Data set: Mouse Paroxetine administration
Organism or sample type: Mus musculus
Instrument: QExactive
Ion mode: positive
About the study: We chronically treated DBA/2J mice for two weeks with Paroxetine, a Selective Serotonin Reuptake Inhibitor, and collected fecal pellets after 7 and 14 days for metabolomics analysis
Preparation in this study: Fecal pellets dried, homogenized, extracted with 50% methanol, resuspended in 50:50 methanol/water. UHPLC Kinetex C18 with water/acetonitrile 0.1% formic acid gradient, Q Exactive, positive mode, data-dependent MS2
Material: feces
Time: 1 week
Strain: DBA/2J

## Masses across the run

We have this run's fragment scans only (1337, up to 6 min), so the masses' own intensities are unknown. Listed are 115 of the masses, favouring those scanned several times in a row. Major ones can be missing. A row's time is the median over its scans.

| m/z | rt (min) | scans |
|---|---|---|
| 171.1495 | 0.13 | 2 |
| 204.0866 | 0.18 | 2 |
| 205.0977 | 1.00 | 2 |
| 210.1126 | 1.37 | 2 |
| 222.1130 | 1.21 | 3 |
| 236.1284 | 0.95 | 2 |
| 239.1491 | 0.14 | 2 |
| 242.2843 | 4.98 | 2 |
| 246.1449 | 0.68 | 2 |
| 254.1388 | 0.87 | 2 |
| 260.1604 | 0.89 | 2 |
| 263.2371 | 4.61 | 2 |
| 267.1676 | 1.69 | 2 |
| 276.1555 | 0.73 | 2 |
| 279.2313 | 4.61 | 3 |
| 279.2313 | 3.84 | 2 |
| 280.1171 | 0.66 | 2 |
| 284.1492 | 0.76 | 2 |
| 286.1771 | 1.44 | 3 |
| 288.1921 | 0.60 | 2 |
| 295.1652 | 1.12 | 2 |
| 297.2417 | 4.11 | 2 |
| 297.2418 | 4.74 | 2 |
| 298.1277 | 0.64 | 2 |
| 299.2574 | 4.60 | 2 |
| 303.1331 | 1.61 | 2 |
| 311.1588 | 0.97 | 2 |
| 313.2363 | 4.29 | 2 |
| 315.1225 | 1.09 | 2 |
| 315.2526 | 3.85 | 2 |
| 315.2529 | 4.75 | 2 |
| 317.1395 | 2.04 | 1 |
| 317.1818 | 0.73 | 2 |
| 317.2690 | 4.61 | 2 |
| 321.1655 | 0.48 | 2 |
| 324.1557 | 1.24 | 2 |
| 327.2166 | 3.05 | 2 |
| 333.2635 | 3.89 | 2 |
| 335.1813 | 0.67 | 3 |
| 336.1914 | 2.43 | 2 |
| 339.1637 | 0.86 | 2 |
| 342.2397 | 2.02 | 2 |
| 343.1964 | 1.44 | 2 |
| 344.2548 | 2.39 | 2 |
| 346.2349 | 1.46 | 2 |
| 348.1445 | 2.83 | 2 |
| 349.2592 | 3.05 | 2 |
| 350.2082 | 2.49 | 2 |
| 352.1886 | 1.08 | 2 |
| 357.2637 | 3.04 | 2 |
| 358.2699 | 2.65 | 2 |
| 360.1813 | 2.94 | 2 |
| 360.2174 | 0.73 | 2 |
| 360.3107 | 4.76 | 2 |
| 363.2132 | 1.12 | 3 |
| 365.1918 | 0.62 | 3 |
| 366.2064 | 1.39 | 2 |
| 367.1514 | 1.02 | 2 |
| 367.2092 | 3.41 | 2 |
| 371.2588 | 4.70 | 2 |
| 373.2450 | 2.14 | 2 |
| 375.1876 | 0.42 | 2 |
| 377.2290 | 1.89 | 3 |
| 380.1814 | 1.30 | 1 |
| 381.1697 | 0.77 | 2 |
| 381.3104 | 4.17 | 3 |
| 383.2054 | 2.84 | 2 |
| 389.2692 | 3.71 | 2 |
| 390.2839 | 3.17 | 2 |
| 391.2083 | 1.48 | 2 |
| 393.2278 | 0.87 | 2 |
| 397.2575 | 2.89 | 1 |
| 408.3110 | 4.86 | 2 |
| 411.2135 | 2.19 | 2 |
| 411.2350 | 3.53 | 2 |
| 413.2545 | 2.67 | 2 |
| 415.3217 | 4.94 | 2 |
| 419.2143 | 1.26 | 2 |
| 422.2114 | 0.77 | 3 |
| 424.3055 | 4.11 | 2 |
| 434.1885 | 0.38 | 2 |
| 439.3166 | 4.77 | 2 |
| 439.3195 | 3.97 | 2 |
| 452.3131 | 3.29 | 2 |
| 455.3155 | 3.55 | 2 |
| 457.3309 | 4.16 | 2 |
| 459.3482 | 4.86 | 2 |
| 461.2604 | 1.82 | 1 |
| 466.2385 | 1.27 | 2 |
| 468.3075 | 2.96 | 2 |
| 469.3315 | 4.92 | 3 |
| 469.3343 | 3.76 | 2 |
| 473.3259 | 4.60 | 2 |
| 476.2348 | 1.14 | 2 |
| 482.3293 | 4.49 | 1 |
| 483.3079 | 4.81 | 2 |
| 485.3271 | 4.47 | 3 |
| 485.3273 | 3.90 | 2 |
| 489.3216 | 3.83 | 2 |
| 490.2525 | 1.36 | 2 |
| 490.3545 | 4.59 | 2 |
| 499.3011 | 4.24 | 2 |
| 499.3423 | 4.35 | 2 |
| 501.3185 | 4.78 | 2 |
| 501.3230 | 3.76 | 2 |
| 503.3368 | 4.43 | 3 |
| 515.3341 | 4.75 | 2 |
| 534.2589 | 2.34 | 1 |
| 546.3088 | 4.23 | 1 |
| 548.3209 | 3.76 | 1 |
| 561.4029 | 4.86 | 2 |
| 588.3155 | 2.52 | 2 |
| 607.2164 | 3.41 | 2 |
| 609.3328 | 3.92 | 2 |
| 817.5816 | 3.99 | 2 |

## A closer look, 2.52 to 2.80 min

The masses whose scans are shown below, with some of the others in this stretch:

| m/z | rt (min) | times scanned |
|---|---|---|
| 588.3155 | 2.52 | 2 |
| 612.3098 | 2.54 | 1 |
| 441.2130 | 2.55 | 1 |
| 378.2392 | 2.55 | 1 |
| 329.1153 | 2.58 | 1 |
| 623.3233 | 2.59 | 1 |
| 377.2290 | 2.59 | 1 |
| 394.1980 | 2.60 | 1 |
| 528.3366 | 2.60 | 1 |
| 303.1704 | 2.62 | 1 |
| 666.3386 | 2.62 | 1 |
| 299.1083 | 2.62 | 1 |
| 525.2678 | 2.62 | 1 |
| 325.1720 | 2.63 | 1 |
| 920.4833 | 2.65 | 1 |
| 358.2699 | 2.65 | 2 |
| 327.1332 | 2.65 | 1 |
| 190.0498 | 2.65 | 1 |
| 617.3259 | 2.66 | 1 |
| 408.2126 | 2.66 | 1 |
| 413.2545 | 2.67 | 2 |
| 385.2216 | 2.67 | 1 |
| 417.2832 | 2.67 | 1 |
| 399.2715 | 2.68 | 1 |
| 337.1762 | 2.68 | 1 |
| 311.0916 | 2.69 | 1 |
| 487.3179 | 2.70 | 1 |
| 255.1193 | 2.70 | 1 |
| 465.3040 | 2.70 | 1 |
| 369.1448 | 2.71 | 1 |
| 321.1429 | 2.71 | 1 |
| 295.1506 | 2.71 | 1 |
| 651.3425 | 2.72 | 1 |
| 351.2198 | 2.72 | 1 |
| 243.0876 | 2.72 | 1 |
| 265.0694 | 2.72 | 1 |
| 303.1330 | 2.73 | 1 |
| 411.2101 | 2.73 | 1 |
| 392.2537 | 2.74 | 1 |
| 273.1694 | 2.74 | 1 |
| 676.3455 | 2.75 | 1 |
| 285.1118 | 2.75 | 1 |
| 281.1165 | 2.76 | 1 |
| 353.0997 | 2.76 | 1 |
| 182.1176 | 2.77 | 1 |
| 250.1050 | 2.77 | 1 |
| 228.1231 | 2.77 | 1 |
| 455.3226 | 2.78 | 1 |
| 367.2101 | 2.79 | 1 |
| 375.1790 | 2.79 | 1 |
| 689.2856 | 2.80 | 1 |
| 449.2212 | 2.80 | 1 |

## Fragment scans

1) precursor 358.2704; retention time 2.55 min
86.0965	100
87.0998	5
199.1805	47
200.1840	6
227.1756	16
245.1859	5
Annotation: C18H36N3O4+; most likely C18H35N3O4 as [M+H]+. No structure assigned. Estimated probability 0.99.
Ranked candidates for C18H35N3O4 [M+H]+: Leu-leu-leu, CC(C)CC(N)C(=O)NC(CC(C)C)C(=O)NC(CC(C)C)C(=O)O (15%); Ile-Ile-Ile, CCC(C)C(N)C(=O)NC(C(=O)NC(C(=O)O)C(C)CC)C(C)CC (4%); something else (81%)
Peak assignments: 245.1859 = C12H25N2O3+ (loss of C6H11NO); 227.1756 = C12H23N2O2+ (loss of C6H13NO2); 199.1805 = C11H23N2O+ (loss of C7H13NO3); 86.0965 = C5H12N+

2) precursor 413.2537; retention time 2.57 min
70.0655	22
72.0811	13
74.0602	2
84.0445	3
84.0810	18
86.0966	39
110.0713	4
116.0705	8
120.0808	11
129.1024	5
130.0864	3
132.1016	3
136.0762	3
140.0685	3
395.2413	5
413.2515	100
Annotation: Small ions: 116.0705 C5H10NO2+, 86.0966 C5H12N+, 84.0810 C5H10N+, 84.0445 C4H6NO+, 72.0811 C4H10N+, 70.0655 C4H8N+. Tentative formulas, best first: C23H33N4O3+ 0.23. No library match.

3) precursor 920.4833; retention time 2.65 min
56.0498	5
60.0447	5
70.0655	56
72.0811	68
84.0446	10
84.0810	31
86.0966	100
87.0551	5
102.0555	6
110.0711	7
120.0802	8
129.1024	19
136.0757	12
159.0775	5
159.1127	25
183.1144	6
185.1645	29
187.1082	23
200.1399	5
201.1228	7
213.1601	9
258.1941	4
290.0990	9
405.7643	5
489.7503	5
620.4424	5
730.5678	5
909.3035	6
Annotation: Small ions: 102.0555 C4H8NO2+, 87.0551 C3H7N2O+, 86.0966 C5H12N+, 84.0810 C5H10N+, 84.0446 C4H6NO+, 72.0811 C4H10N+, 70.0655 C4H8N+. No confident formula. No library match.

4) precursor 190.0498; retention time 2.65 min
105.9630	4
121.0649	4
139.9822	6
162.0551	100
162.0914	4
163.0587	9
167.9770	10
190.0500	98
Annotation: [M+H]+ of C10H7NO3; best candidate, uncertain: Kynurenic acid, O=C(O)c1cc(=O)c2ccccc2[nH]1. Estimated probability 0.54.
Ranked candidates for C10H7NO3 [M+H]+: Kynurenic acid, O=C(O)c1cc(=O)c2ccccc2[nH]1 (54%); 8-hydroxy-2-quinolinecarboxylic acid, O=C(O)c1ccc2cccc(O)c2n1 (5%); something else (41%)
Peak assignments: 190.0500 = C10H8NO3+ precursor; 162.0551 = C9H8NO2+ (loss of CO)

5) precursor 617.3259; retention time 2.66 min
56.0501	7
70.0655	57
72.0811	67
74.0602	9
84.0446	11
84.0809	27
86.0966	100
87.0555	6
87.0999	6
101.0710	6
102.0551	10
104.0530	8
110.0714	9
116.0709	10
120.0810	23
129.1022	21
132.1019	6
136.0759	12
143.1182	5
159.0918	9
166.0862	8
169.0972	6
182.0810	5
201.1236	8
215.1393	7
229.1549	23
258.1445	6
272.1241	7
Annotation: Best ion formula, uncertain: C28H46N6NaO8+. This ion alone may not settle the call. Estimated probability 0.53.
Peak assignments: 182.0810 = C9H12NO3+; 169.0972 = C8H13N2O2+; 166.0862 = C9H12NO2+; 159.0918 = C10H11N2+; 143.1182 = C7H15N2O+; 136.0759 = C8H10NO+; 132.1019 = C6H14NO2+; 116.0709 = C5H10NO2+; 110.0714 = C5H8N3+; 102.0551 = C4H8NO2+; 101.0710 = C4H9N2O+; 87.0555 = C3H7N2O+; 86.0966 = C5H12N+; 84.0809 = C5H10N+; 84.0446 = C4H6NO+; 74.0602 = C3H8NO+; 72.0811 = C4H10N+; 70.0655 = C4H8N+; 56.0501 = C3H6N+

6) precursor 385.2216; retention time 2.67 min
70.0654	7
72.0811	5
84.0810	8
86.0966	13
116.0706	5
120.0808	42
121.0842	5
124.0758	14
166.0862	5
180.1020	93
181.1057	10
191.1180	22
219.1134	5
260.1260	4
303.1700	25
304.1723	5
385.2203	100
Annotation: Small ions: 116.0706 C5H10NO2+, 86.0966 C5H12N+, 84.0810 C5H10N+, 72.0811 C4H10N+, 70.0654 C4H8N+. No confident formula. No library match.

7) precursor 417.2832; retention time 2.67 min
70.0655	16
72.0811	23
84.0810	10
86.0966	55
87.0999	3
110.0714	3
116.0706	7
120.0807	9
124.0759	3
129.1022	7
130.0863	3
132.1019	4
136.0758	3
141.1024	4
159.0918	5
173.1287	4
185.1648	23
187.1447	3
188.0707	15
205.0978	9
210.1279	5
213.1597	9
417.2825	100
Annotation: Small ions: 116.0706 C5H10NO2+, 86.0966 C5H12N+, 84.0810 C5H10N+, 72.0811 C4H10N+, 70.0655 C4H8N+. No confident formula. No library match.

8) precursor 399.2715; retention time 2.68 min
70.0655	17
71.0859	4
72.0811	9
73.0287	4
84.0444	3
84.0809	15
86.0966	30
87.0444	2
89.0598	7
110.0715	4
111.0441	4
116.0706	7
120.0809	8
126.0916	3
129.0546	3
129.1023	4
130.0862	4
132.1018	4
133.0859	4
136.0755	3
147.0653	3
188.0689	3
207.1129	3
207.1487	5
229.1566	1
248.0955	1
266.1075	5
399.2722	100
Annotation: Small ions: 116.0706 C5H10NO2+, 89.0598 C4H9O2+, 87.0444 C4H7O2+, 86.0966 C5H12N+, 84.0809 C5H10N+, 84.0444 C4H6NO+, 73.0287 C3H5O2+, 72.0811 C4H10N+, 71.0859 C5H11+, 70.0655 C4H8N+. No confident formula. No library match.

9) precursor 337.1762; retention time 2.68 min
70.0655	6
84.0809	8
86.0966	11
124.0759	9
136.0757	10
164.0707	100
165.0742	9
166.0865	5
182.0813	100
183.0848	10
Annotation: Small ions: 86.0966 C5H12N+, 84.0809 C5H10N+, 70.0655 C4H8N+. Tentative formulas, best first: C17H25N2O5+ 0.23. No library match.

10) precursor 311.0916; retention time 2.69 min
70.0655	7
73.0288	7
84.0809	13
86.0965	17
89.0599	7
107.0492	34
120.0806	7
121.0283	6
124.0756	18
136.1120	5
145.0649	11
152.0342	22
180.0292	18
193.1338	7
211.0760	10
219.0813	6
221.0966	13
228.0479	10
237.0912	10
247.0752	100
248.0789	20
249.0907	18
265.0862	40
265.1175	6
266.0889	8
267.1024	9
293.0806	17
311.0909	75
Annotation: Losses from the precursor: H2O to 293.0806, CH2O2 to 265.0862, CH2O2 + H2O to 247.0752. Small ions: 136.1120 C9H14N+, 89.0599 C4H9O2+, 86.0965 C5H12N+, 84.0809 C5H10N+, 73.0288 C3H5O2+, 70.0655 C4H8N+. No confident formula. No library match.

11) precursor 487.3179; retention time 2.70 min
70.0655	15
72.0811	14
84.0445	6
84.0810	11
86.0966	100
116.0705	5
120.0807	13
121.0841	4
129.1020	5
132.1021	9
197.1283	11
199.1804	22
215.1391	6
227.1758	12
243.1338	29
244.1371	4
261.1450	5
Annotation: Small ions: 116.0705 C5H10NO2+, 86.0966 C5H12N+, 84.0810 C5H10N+, 84.0445 C4H6NO+, 72.0811 C4H10N+, 70.0655 C4H8N+. Tentative formulas, best first: C28H43N2O5+ 0.14. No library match.

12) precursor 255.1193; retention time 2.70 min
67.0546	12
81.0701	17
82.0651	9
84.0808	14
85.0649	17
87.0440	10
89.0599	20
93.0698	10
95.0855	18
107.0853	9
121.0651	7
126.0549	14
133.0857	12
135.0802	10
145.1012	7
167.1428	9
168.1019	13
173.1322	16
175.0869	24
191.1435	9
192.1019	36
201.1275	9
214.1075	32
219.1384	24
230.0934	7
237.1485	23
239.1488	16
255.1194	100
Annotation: Small ions: 145.1012 C11H13+, 95.0855 C7H11+, 93.0698 C7H9+, 89.0599 C4H9O2+, 87.0440 C4H7O2+, 81.0701 C6H9+, 67.0546 C5H7+. No confident formula. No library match.

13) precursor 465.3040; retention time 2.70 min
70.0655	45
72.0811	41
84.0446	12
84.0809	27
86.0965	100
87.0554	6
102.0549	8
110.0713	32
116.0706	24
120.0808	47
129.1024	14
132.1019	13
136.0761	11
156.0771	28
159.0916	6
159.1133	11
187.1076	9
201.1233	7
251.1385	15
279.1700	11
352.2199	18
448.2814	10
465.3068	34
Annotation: C22H42N4NaO5+; most likely C22H42N4O5 as [M+Na]+. No structure assigned. This ion alone may not settle the call. Estimated probability 0.72.
Peak assignments: 465.3068 = C22H42N4NaO5+ precursor; 448.2814 = C22H39N3NaO5+ (loss of NH3); 352.2199 = C16H31N3NaO4+ (loss of C6H11NO); 201.1233 = C9H17N2O3+; 187.1076 = C8H15N2O3+; 159.1133 = C7H15N2O2+; 159.0916 = C10H11N2+; 156.0771 = C6H10N3O2+; 136.0761 = C8H10NO+; 132.1019 = C6H14NO2+; 116.0706 = C5H10NO2+; 110.0713 = C5H8N3+; 102.0549 = C4H8NO2+; 87.0554 = C3H7N2O+; 86.0965 = C5H12N+; 84.0809 = C5H10N+; 84.0446 = C4H6NO+; 72.0811 = C4H10N+; 70.0655 = C4H8N+

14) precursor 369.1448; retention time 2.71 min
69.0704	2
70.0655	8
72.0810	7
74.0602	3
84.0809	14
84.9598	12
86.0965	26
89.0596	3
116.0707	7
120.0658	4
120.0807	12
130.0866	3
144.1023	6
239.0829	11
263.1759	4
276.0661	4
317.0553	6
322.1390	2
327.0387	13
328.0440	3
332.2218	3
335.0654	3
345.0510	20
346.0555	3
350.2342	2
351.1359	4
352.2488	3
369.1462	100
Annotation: Losses from the precursor: H2O to 351.1359. Small ions: 116.0707 C5H10NO2+, 89.0596 C4H9O2+, 86.0965 C5H12N+, 84.0809 C5H10N+, 74.0602 C3H8NO+, 72.0810 C4H10N+, 70.0655 C4H8N+, 69.0704 C5H9+. No confident formula. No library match.

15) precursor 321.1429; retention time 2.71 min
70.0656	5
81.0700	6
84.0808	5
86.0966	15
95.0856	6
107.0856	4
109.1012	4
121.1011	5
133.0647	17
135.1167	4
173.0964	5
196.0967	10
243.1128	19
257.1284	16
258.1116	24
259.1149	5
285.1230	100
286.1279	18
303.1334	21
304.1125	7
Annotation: Best ion formula, uncertain: C16H21N2O5+. Estimated probability 0.78.
Peak assignments: 303.1334 = C16H19N2O4+ (loss of H2O); 285.1230 = C16H17N2O3+ (loss of 2 H2O); 258.1116 = C15H16NO3+ (loss of CH5NO2); 257.1284 = C15H17N2O2+ (loss of CH2O2 + H2O); 243.1128 = C14H15N2O2+ (loss of C2H6O3); 196.0967 = C10H14NO3+ (loss of C6H7NO2); 173.0964 = C12H13O+ (loss of C4H8N2O4); 135.1167 = C10H15+ (loss of C6H6N2O5); 133.0647 = C9H9O+ (loss of C7H12N2O4); 121.1011 = C9H13+; 109.1012 = C8H13+; 107.0856 = C8H11+; 95.0856 = C7H11+; 86.0966 = C5H12N+; 84.0808 = C5H10N+; 81.0700 = C6H9+; 70.0656 = C4H8N+

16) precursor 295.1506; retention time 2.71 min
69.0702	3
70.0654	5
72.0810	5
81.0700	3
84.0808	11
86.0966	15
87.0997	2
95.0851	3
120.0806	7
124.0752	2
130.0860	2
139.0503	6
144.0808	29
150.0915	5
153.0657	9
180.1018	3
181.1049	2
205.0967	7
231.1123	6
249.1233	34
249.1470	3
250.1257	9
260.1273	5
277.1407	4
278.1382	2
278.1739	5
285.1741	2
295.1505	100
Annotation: Losses from the precursor: H2O to 277.1407. Small ions: 144.0808 C10H10N+, 86.0966 C5H12N+, 84.0808 C5H10N+, 81.0700 C6H9+, 72.0810 C4H10N+, 70.0654 C4H8N+, 69.0702 C5H9+. No confident formula. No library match.

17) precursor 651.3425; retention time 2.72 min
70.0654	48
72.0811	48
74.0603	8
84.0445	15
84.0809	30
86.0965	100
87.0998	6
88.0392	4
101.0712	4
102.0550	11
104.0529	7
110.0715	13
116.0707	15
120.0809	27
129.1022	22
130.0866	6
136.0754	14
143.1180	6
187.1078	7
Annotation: Small ions: 116.0707 C5H10NO2+, 102.0550 C4H8NO2+, 86.0965 C5H12N+, 84.0809 C5H10N+, 84.0445 C4H6NO+, 74.0603 C3H8NO+, 72.0811 C4H10N+, 70.0654 C4H8N+. No confident formula. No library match.

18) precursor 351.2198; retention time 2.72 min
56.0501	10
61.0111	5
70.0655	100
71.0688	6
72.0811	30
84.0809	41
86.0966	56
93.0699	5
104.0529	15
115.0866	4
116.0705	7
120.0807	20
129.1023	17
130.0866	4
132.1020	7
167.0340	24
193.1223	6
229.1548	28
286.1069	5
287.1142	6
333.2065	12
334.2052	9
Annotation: Small ions: 116.0705 C5H10NO2+, 86.0966 C5H12N+, 84.0809 C5H10N+, 72.0811 C4H10N+, 70.0655 C4H8N+, 56.0501 C3H6N+. Tentative formulas, best first: C21H27N4O+ 0.08. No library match.

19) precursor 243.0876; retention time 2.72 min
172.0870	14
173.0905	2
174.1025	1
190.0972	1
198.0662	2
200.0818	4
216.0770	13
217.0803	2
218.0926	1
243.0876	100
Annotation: Neutral formula C12H10N4O2 ([M+H]+); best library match lumichrome, SMILES Cc1cc2nc3[nH]c(=O)[nH]c(=O)c3nc2cc1C.
Peak assignments: 243.0876 = C12H11N4O2+ precursor; 216.0770 = C11H10N3O2+ (loss of HCN); 200.0818 = C11H10N3O+ (loss of HNCO); 198.0662 = C11H8N3O+ (loss of CH3NO); 172.0870 = C10H10N3+ (loss of C2HNO2)

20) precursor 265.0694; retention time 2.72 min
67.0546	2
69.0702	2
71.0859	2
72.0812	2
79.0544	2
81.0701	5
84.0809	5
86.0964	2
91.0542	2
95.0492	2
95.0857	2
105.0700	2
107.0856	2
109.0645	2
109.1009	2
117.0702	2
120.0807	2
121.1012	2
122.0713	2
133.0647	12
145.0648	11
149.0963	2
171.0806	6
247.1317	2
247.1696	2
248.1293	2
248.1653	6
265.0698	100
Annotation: Appears at about the same time as scan 19, and the two masses fit one molecule, C12H10N4O2, as [M+H]+ there and [M+Na]+ here. That would make the ion C12H10N4NaO2+.

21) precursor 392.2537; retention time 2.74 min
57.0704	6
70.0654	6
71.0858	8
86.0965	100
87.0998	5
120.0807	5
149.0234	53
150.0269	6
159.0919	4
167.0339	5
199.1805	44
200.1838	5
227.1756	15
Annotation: [M+H]+ of C21H33N3O4; a weak lead is Leu-Leu-Phe, CC(C)CC(N)C(=O)NC(CC(C)C)C(=O)NC(Cc1ccccc1)C(=O)O or something close to it. Estimated probability 0.52.
Ranked candidates for C21H33N3O4 [M+H]+: Leu-Leu-Phe, CC(C)CC(N)C(=O)NC(CC(C)C)C(=O)NC(Cc1ccccc1)C(=O)O (23%); Leu-Ile-Phe, CCC(C)C(NC(=O)C(N)CC(C)C)C(=O)NC(Cc1ccccc1)C(=O)O (10%); Ile-Leu-Phe, CCC(C)C(N)C(=O)NC(CC(C)C)C(=O)NC(Cc1ccccc1)C(=O)O (6%); Ile-Ile-Phe, CCC(C)C(N)C(=O)NC(C(=O)NC(Cc1ccccc1)C(=O)O)C(C)CC (6%); something else (55%)
Peak assignments: 227.1756 = C12H23N2O2+ (loss of C9H11NO2); 199.1805 = C11H23N2O+ (loss of C10H11NO3); 167.0339 = C8H7O4+; 159.0919 = C10H11N2+; 149.0234 = C8H5O3+; 86.0965 = C5H12N+; 71.0858 = C5H11+; 70.0654 = C4H8N+; 57.0704 = C4H9+

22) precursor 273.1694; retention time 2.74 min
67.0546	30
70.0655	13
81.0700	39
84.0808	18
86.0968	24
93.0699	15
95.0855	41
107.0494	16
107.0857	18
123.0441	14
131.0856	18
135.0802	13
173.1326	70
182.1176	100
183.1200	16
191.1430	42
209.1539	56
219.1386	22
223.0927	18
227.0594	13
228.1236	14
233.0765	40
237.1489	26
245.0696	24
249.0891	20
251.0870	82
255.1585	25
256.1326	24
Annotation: Losses from the precursor: H2O to 255.1585, 2 H2O to 237.1489, 3 H2O to 219.1386, CH2O2 + H2O to 209.1539. Small ions: 173.1326 C13H17+, 131.0856 C10H11+, 107.0857 C8H11+, 95.0855 C7H11+, 93.0699 C7H9+, 86.0968 C5H12N+, 84.0808 C5H10N+, 81.0700 C6H9+, 70.0655 C4H8N+, 67.0546 C5H7+. No confident formula. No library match.

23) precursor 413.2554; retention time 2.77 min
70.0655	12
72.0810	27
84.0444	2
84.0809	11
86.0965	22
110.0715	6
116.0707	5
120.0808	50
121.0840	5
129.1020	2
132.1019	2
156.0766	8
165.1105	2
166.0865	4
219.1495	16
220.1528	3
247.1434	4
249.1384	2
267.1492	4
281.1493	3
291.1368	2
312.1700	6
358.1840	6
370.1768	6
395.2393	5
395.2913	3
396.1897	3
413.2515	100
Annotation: Small ions: 116.0707 C5H10NO2+, 86.0965 C5H12N+, 84.0809 C5H10N+, 72.0810 C4H10N+, 70.0655 C4H8N+. No confident formula. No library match.

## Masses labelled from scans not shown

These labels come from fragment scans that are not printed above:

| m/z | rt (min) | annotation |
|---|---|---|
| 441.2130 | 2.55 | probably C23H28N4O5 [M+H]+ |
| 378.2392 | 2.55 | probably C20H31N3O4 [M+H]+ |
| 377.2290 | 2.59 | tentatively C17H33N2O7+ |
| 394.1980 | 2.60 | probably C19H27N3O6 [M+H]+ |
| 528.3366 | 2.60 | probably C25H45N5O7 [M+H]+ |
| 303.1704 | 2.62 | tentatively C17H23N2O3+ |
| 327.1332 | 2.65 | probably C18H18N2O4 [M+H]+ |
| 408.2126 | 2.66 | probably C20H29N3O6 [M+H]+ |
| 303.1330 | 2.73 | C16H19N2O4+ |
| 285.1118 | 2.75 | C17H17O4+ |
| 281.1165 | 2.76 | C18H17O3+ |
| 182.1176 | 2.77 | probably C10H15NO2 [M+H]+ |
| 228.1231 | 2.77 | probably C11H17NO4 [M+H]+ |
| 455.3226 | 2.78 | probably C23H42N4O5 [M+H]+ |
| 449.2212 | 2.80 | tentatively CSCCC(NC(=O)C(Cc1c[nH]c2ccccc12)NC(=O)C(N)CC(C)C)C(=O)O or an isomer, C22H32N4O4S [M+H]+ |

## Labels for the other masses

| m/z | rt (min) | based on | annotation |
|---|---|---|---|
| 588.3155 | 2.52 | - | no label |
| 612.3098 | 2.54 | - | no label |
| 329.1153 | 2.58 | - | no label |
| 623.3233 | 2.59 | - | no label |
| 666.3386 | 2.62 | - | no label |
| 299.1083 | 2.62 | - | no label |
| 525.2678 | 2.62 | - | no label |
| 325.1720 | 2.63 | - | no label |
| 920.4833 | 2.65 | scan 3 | no label |
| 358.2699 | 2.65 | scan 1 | probably C18H35N3O4 [M+H]+ |
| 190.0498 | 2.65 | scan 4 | tentatively Kynurenic acid, C10H7NO3 [M+H]+ |
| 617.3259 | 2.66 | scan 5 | tentatively C28H46N6NaO8+ |
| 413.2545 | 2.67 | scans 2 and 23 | no label |
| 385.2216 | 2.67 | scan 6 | no label |
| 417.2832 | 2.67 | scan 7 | no label |
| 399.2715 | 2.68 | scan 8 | no label |
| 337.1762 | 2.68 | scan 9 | no label |
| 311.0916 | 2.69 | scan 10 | no label |
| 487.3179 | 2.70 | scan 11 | no label |
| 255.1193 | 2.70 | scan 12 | no label |
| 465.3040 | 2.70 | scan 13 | probably C22H42N4O5 [M+Na]+ |
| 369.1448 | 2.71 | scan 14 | no label |
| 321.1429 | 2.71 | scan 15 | tentatively C16H21N2O5+ |
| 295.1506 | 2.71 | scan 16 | no label |
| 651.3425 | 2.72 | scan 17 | no label |
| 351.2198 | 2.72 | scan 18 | no label |
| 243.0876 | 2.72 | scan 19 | putatively lumichrome, C12H10N4O2 [M+H]+ |
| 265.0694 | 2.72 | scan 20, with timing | probably [M+Na]+ of the molecule that gives 243.0876 (putatively lumichrome) |
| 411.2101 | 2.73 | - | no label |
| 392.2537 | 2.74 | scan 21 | tentatively Leu-Leu-Phe or an isomer, C21H33N3O4 [M+H]+ |
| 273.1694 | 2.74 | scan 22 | no label |
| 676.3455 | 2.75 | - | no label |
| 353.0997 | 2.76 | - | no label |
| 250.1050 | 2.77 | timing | probably [M+Na]+ of the molecule that gives 228.1231 (C11H17NO4) |
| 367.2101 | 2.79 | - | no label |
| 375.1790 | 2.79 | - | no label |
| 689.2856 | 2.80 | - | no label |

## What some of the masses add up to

- At 2.72 min, 2 masses probably come from one molecule, putatively lumichrome (C12H10N4O2): 243.0876 [M+H]+ and 265.0694 [M+Na]+.
- At 2.77 min, 2 masses probably come from one molecule, C11H17NO4: 228.1231 [M+H]+ and 250.1050 [M+Na]+.